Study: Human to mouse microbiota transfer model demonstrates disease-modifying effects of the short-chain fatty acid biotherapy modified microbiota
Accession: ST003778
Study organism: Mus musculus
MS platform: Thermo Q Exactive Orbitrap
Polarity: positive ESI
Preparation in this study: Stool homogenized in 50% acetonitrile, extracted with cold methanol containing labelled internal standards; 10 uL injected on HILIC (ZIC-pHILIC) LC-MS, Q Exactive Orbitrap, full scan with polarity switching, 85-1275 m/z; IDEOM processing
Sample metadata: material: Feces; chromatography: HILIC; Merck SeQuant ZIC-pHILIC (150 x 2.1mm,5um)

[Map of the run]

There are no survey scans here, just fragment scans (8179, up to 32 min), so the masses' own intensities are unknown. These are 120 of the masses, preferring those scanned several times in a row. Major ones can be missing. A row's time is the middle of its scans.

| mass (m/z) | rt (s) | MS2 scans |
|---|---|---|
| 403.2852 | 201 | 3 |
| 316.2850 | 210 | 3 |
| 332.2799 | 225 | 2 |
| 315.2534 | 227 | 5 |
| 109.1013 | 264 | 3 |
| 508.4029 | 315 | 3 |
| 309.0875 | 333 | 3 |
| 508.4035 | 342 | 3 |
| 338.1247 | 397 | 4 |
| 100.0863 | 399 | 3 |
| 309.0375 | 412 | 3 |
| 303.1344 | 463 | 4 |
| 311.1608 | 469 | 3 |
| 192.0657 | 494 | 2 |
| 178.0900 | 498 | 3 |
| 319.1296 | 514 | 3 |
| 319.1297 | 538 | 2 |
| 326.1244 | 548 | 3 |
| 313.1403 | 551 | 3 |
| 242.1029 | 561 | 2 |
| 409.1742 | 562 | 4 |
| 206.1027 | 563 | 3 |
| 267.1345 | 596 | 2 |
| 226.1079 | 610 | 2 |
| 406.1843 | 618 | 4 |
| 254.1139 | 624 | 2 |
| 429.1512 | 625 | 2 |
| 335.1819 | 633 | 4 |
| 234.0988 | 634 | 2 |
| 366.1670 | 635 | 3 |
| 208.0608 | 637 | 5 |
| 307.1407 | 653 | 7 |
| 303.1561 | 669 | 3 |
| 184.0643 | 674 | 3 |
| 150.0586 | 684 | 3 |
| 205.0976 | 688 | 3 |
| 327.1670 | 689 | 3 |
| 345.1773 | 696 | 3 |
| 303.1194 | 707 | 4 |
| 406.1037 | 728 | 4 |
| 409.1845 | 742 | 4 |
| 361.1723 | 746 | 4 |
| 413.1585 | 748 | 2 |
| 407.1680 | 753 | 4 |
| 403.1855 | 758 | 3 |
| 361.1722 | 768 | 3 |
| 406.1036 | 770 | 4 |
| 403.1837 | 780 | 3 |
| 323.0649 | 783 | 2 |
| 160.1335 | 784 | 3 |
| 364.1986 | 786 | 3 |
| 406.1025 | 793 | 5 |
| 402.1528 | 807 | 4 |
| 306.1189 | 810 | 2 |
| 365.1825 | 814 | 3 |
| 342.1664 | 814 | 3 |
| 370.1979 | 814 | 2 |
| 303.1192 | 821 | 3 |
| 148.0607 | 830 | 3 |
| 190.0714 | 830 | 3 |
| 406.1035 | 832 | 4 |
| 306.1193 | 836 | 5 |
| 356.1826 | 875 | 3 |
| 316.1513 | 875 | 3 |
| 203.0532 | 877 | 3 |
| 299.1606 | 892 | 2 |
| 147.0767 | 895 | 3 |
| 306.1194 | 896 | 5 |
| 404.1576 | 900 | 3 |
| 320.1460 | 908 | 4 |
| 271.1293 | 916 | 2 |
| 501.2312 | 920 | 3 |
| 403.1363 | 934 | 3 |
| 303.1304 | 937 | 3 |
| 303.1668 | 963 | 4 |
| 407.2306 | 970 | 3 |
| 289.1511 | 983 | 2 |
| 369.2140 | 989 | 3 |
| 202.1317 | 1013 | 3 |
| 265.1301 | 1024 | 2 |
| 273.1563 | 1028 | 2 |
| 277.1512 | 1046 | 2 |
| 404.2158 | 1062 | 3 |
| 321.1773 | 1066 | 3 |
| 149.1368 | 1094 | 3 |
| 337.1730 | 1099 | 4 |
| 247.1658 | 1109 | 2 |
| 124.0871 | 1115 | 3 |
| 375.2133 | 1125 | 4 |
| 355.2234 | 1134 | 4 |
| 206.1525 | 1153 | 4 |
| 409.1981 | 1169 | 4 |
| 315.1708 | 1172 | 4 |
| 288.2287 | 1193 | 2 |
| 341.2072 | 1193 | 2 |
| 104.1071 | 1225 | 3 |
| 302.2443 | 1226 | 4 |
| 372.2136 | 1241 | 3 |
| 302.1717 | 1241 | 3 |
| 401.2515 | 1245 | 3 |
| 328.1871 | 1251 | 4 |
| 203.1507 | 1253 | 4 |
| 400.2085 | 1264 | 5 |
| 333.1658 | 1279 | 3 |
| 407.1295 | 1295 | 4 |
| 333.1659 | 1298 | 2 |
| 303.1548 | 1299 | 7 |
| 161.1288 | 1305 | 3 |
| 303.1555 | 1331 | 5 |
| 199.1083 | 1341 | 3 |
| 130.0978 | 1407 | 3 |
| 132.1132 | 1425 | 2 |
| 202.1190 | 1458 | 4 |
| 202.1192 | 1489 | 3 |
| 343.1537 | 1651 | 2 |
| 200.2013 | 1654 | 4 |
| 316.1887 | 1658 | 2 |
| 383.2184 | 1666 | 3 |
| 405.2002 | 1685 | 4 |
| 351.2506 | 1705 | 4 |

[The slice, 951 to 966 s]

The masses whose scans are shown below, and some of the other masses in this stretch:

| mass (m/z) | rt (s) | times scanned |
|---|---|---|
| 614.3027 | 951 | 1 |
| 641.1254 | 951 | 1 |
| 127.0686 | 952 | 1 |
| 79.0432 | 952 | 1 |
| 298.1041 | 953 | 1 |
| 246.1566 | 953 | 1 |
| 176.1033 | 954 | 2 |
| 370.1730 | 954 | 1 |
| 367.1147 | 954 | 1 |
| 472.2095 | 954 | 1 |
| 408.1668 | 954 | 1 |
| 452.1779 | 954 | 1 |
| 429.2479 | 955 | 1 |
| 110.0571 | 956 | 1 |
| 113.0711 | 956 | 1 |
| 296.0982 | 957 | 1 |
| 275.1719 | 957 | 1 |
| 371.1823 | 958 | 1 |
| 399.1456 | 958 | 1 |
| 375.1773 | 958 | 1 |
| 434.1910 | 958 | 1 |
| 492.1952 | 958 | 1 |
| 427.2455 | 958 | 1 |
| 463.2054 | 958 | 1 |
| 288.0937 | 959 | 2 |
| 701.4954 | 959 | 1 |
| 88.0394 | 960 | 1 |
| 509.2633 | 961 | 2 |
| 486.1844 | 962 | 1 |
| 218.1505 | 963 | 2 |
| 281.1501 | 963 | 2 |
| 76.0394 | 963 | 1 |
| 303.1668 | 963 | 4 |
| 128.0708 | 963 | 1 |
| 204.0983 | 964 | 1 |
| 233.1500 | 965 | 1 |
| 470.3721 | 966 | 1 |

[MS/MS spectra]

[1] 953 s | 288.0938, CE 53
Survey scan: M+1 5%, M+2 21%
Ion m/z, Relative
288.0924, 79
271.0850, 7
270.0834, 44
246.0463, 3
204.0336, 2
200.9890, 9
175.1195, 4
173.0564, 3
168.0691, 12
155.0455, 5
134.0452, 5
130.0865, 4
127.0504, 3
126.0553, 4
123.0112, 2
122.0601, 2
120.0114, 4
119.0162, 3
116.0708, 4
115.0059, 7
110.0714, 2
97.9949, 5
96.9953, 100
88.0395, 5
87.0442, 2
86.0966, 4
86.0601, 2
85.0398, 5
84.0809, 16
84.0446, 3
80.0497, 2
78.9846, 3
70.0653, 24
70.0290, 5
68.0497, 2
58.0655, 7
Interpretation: Ion formula probably C9H22NO5S2+. Estimated probability 0.53.
Peak assignments: 58.0655 C3H8N+; 70.0290 C3H4NO+; 70.0653 C4H8N+; 84.0809 C5H10N+; 86.0966 C5H12N+; 88.0395 C3H6NO2+; 96.9953 CH5O3S+; 120.0114 C3H6NO2S+; 134.0452 C4H8NO4+; 168.0691 C5H14NO3S+; 200.9890 C4H9O5S2+; 270.0834 C9H20NO4S2+; 288.0924 precursor

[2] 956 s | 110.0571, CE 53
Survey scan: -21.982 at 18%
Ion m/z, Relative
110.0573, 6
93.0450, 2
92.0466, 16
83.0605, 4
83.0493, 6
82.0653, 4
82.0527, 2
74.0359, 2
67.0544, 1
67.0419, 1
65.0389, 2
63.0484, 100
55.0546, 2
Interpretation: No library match. No confident formula. Losses from the precursor: H2O to 92.0466.

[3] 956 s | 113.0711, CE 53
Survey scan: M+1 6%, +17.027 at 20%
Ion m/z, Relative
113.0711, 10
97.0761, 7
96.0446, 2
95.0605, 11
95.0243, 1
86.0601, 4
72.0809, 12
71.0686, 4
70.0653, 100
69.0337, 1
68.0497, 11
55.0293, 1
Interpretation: The ion is C5H9N2O+. May be an in-source fragment. Estimated probability 0.99.
Peak assignments: 68.0497 C4H6N+; 70.0653 C4H8N+; 86.0601 C4H8NO+; 95.0605 C5H7N2+; 113.0711 precursor

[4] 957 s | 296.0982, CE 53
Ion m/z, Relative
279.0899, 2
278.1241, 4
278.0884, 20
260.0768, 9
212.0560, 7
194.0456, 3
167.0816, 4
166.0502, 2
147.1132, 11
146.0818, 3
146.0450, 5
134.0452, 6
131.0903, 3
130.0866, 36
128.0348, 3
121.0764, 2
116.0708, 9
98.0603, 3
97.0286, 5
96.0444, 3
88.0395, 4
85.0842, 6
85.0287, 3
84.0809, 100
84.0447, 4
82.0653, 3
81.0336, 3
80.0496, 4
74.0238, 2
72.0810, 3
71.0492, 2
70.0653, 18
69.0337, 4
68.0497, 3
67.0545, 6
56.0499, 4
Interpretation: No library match. Tentative formulas, best first: C10H18NO9+ 0.95. The first would be C10H17NO9 as [M+H]+. If C10H18NO9+: peaks explained: 278.0884 C10H16NO8+, 260.0768 C10H14NO7+, 212.0560 C9H10NO5+, 146.0450 C5H8NO4+, 134.0452 C4H8NO4+, 130.0866 C6H12NO2+, 116.0708 C5H10NO2+, 97.0286 C5H5O2+, 88.0395 C3H6NO2+, 84.0809 C5H10N+, 70.0653 C4H8N+, 67.0545 C5H7+. The spectrum may be mixed.

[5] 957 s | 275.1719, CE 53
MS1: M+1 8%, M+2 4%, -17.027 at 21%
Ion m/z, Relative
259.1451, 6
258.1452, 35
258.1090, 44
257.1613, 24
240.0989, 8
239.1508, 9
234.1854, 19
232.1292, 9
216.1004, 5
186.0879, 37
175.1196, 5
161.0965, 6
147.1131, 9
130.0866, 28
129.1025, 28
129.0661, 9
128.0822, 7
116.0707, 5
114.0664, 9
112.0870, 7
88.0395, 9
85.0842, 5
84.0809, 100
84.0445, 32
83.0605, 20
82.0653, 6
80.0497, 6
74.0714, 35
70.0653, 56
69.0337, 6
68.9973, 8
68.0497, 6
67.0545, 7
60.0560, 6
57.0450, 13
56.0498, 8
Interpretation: Tentatively Gln-Lys, NCCCCC(NC(=O)C(N)CCC(N)=O)C(=O)O or a related isomer (C11H22N4O4, [M+H]+). Estimated probability 0.50.
Candidates for C11H22N4O4 [M+H]+, with the chance of each: Gln-Lys, NCCCCC(NC(=O)C(N)CCC(N)=O)C(=O)O, p=33%; none of these, p=67%
Peak assignments: 56.0498 C3H6N+; 57.0450 C2H5N2+; 67.0545 C5H7+; 68.0497 C4H6N+; 68.9973 C3HO2+; 69.0337 C4H5O+; 70.0653 C4H8N+; 80.0497 C5H6N+; 82.0653 C5H8N+; 83.0605 C4H7N2+; 84.0445 C4H6NO+; 84.0809 C5H10N+; 88.0395 C3H6NO2+; 112.0870 C5H10N3+; 114.0664 C4H8N3O+; 116.0707 C5H10NO2+; 128.0822 C5H10N3O+; 129.0661 C5H9N2O2+; 129.1025 C6H13N2O+; 130.0866 C6H12NO2+; 147.1131 C6H15N2O2+; 175.1196 C6H15N4O2+; 186.0879 C7H12N3O3+; 232.1292 C9H18N3O4+; 239.1508 C11H19N4O2+; 257.1613 C11H21N4O3+; 258.1452 C11H20N3O4+

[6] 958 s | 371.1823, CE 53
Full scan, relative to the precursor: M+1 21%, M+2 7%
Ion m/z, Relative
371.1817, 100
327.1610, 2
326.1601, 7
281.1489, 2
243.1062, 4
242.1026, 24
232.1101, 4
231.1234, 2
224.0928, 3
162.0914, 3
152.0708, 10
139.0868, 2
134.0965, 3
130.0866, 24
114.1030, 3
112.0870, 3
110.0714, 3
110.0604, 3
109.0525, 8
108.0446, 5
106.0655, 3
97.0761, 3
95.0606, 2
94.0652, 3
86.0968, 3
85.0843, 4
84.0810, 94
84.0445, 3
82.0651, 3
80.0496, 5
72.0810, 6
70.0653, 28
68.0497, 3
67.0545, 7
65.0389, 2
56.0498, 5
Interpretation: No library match. Tentative formulas, best first: C17H27N2O7+ 0.56. If C17H27N2O7+: fragments: 326.1601 C16H24NO6+, 242.1026 C11H16NO5+, 152.0708 C8H10NO2+, 130.0866 C6H12NO2+, 108.0446 C6H6NO+, 84.0810 C5H10N+, 80.0496 C5H6N+, 72.0810 C4H10N+, 70.0653 C4H8N+, 67.0545 C5H7+, 56.0498 C3H6N+.

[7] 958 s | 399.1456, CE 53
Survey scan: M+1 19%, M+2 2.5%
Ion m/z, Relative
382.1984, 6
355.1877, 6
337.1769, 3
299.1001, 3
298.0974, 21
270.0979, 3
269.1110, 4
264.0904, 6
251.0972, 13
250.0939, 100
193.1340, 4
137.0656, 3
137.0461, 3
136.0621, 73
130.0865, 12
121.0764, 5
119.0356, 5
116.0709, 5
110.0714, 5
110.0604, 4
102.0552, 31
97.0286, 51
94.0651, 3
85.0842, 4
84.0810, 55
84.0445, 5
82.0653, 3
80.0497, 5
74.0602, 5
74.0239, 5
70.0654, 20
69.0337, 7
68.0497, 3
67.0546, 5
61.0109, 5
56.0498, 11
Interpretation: Tentative: S-adenosyl-L-methionine (C15H23N6O5S, [M]+), C[S+](CCC(N)C(=O)O)CC1OC(n2cnc3c(N)ncnc32)C(O)C1O, or a close isomer. Compound class: Nucleosides, nucleotides, and analogues / 5-deoxyribonucleosides.
Peak assignments: 56.0498 C3H6N+; 61.0109 C2H5S+; 69.0337 C4H5O+; 74.0239 C2H4NO2+; 74.0602 C3H8NO+; 84.0445 C4H6NO+; 97.0286 C5H5O2+; 102.0552 C4H8NO2+; 136.0621 C5H6N5+; 137.0461 C5H5N4O+; 250.0939 C10H12N5O3+; 264.0904 C10H18NO5S+; 298.0974 C11H16N5O3S+

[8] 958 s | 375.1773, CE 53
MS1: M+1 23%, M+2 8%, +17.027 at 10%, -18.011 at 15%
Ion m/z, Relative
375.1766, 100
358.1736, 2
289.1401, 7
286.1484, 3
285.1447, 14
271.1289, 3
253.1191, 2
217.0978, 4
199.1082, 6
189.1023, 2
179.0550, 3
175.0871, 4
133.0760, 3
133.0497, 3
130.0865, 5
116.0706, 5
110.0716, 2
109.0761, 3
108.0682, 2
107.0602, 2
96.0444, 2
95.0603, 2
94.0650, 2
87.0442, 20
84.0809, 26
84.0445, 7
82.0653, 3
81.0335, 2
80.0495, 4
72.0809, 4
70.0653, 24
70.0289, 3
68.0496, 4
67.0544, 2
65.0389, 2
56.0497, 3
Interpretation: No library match. Tentative formulas, best first: C16H27N2O8+ 0.44. Low-mass fragments fit 133.0760 C8H9N2+, 133.0497 C5H9O4+, 130.0865 C6H12NO2+, 116.0706 C5H10NO2+, 110.0716 C5H8N3+, 109.0761 C6H9N2+, 107.0602 C6H7N2+, 96.0444 C5H6NO+, 95.0603 C5H7N2+, 94.0650 C6H8N+, 87.0442 C4H7O2+, 84.0809 C5H10N+, 84.0445 C4H6NO+, 82.0653 C5H8N+, 81.0335 C5H5O+, 80.0495 C5H6N+, 72.0809 C4H10N+, 70.0653 C4H8N+, 70.0289 C3H4NO+, 68.0496 C4H6N+, 67.0544 C5H7+, 65.0389 C5H5+, 56.0497 C3H6N+.

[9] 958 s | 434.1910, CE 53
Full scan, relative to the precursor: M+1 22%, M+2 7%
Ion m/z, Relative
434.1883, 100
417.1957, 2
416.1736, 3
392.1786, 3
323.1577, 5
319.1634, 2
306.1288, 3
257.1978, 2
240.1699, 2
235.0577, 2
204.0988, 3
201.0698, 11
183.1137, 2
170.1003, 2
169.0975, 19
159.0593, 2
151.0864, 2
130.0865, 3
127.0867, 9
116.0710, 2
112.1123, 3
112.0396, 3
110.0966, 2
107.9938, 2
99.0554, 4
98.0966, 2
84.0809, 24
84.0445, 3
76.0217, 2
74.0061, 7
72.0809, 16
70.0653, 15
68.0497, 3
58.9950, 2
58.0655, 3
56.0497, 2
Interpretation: Ion formula probably C17H32N5O4S2+. Estimated probability 0.64.
Peak assignments: 56.0497 C3H6N+; 58.0655 C3H8N+; 58.9950 C2H3S+; 68.0497 C4H6N+; 70.0653 C4H8N+; 72.0809 C4H10N+; 74.0061 C2H4NS+; 76.0217 C2H6NS+; 84.0445 C4H6NO+; 84.0809 C5H10N+; 98.0966 C6H12N+; 99.0554 C4H7N2O+; 107.9938 C2H6NS2+; 110.0966 C7H12N+; 112.0396 C5H6NO2+; 112.1123 C7H14N+; 116.0710 C5H10NO2+; 127.0867 C6H11N2O+; 130.0865 C6H12NO2+; 151.0864 C8H11N2O+; 159.0593 C6H11N2OS+; 169.0975 C8H13N2O2+; 183.1137 C9H15N2O2+; 204.0988 C7H14N3O4+; 257.1978 C12H25N4O2+; 319.1634 C13H27N4OS2+; 323.1577 C12H27N4O2S2+; 392.1786 C15H30N5O3S2+; 434.1883 precursor

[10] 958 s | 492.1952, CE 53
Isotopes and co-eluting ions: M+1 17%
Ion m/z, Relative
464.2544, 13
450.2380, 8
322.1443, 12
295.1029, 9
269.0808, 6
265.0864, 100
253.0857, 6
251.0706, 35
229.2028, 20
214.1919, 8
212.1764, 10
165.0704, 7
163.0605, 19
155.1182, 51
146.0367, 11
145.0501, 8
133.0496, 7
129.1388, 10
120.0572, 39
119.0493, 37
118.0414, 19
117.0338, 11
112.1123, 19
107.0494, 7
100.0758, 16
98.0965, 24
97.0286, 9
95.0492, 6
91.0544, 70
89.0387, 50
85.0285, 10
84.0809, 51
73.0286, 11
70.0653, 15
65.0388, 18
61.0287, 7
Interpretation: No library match. Tentative formulas, best first: C18H30N5O11+ 0.27. Low-mass fragments fit 163.0605 C6H11O5+, 155.1182 C8H15N2O+, 145.0501 C6H9O4+, 133.0496 C5H9O4+, 129.1388 C7H17N2+, 112.1123 C7H14N+, 107.0494 C7H7O+, 100.0758 C5H10NO+, 98.0965 C6H12N+, 97.0286 C5H5O2+, 95.0492 C6H7O+, 91.0544 C7H7+, 89.0387 C7H5+, 85.0285 C4H5O2+, 84.0809 C5H10N+, 73.0286 C3H5O2+, 70.0653 C4H8N+, 65.0388 C5H5+, 61.0287 C2H5O2+.

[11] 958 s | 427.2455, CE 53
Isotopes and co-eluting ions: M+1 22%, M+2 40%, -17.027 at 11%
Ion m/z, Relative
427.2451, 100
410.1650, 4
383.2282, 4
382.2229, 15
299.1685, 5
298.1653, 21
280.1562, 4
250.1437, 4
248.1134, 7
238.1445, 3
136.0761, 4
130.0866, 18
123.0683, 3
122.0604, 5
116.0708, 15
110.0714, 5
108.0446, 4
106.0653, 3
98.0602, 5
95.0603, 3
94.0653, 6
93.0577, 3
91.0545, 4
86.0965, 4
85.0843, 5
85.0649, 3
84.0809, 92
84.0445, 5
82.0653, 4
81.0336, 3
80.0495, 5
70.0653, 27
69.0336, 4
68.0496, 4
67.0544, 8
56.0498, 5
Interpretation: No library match. Tentative formulas, best first: C22H39N2O2S2+ 0.28; C21H35N2O7+ 0.16. Losses from the precursor: CH3NO to 382.2229. Low-mass fragments fit 130.0866 C6H12NO2+, 122.0604 C7H8NO+, 116.0708 C5H10NO2+, 110.0714 C5H8N3+, 98.0602 C5H8NO+, 94.0653 C6H8N+, 84.0809 C5H10N+, 84.0445 C4H6NO+, 80.0495 C5H6N+, 70.0653 C4H8N+, 67.0544 C5H7+, 56.0498 C3H6N+.

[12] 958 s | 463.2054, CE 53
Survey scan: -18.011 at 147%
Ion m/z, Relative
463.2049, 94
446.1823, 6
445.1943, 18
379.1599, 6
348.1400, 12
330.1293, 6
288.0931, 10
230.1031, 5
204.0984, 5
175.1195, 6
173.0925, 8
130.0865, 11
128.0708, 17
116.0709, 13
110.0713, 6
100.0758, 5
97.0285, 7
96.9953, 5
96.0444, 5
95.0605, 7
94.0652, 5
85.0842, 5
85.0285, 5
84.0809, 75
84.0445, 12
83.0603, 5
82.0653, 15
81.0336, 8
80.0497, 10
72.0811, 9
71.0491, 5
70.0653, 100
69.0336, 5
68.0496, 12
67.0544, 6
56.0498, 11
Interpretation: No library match. Tentative formulas, best first: C27H31N2O3S+ 0.47; C18H31N4O10+ 0.34; C21H32N2NaO8+ 0.10. Losses from the precursor: H2O to 445.1943. Low-mass fragments fit 173.0925 C7H13N2O3+, 130.0865 C6H12NO2+, 128.0708 C6H10NO2+, 116.0709 C5H10NO2+, 110.0713 C5H8N3+, 100.0758 C5H10NO+, 97.0285 C5H5O2+, 96.0444 C5H6NO+, 95.0605 C5H7N2+, 94.0652 C6H8N+, 84.0809 C5H10N+, 84.0445 C4H6NO+, 83.0603 C4H7N2+, 82.0653 C5H8N+, 81.0336 C5H5O+, 80.0497 C5H6N+, 72.0811 C4H10N+, 71.0491 C4H7O+, 70.0653 C4H8N+, 69.0336 C4H5O+, 68.0496 C4H6N+, 67.0544 C5H7+, 56.0498 C3H6N+.

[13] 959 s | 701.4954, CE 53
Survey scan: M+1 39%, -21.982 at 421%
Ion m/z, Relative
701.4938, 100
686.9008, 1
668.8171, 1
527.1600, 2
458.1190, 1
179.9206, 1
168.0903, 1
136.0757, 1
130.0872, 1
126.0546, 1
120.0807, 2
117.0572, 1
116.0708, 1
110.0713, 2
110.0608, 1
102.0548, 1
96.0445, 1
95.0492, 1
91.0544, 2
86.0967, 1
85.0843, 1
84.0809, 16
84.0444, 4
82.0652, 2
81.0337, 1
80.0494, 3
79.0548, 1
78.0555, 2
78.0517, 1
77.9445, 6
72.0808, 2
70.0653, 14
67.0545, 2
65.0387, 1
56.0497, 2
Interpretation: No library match. No confident formula. Low-mass fragments fit 136.0757 C8H10NO+, 120.0807 C8H10N+, 116.0708 C5H10NO2+, 110.0713 C5H8N3+, 102.0548 C4H8NO2+, 96.0445 C5H6NO+, 95.0492 C6H7O+, 91.0544 C7H7+, 86.0967 C5H12N+, 84.0809 C5H10N+, 84.0444 C4H6NO+, 82.0652 C5H8N+, 81.0337 C5H5O+, 80.0494 C5H6N+, 79.0548 C6H7+, 78.0555 C2H8NO2+, 72.0808 C4H10N+, 70.0653 C4H8N+, 67.0545 C5H7+, 65.0387 C5H5+, 56.0497 C3H6N+.

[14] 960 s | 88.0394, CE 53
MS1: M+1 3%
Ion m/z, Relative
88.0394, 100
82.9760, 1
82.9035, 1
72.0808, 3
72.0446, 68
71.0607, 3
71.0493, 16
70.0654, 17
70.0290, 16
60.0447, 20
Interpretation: Ion formula probably C3H6NO2+. May be an in-source fragment.

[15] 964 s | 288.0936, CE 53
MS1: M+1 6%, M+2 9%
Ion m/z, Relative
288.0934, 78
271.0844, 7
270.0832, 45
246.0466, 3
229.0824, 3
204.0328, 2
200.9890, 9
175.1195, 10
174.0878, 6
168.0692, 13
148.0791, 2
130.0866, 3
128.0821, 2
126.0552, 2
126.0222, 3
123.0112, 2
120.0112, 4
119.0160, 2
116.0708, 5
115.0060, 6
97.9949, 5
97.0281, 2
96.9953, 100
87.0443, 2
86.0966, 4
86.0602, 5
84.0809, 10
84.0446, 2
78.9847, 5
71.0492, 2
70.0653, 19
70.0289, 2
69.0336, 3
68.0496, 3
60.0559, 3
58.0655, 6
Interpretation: Ion formula probably C9H22NO5S2+. Estimated probability 0.53.
Peak assignments: 58.0655 C3H8N+; 70.0653 C4H8N+; 78.9847 CH3O2S+; 84.0809 C5H10N+; 86.0602 C4H8NO+; 86.0966 C5H12N+; 96.9953 CH5O3S+; 116.0708 C5H10NO2+; 168.0692 C5H14NO3S+; 200.9890 C4H9O5S2+; 270.0832 C9H20NO4S2+; 288.0934 precursor

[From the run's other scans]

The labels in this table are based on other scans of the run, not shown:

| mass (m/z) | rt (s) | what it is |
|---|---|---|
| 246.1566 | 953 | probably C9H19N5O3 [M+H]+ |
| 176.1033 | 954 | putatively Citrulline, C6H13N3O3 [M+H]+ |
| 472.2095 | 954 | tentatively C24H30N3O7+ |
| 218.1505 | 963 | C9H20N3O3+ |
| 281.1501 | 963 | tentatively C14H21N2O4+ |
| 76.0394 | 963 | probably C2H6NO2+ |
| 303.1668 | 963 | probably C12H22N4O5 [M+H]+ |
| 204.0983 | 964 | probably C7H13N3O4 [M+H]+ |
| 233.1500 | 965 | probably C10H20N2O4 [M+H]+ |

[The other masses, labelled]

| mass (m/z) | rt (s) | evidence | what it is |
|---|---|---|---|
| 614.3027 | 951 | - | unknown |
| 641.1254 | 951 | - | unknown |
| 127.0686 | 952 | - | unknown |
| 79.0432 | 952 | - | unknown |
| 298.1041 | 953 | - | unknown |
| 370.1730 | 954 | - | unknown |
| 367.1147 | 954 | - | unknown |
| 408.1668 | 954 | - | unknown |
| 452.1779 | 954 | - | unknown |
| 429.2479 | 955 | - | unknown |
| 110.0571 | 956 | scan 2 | unknown |
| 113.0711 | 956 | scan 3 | C5H9N2O+ |
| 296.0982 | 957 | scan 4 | unknown |
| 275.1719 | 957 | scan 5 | tentatively Gln-Lys or an isomer, C11H22N4O4 [M+H]+ |
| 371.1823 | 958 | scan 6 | unknown |
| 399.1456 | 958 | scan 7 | tentatively S-adenosyl-L-methionine or an isomer, C15H23N6O5S [M]+ |
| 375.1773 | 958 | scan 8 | unknown |
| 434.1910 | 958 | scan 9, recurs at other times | tentatively C17H32N5O4S2+ (perhaps background, or a peak's tail) |
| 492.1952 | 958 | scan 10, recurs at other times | unknown (perhaps background, or a peak's tail) |
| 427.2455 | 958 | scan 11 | unknown |
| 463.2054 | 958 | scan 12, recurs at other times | unknown (perhaps background, or a peak's tail) |
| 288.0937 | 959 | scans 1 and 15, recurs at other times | tentatively C9H22NO5S2+ (perhaps background, or a peak's tail) |
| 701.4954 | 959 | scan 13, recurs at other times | unknown (perhaps background, or a peak's tail) |
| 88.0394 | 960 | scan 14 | tentatively C3H6NO2+ |
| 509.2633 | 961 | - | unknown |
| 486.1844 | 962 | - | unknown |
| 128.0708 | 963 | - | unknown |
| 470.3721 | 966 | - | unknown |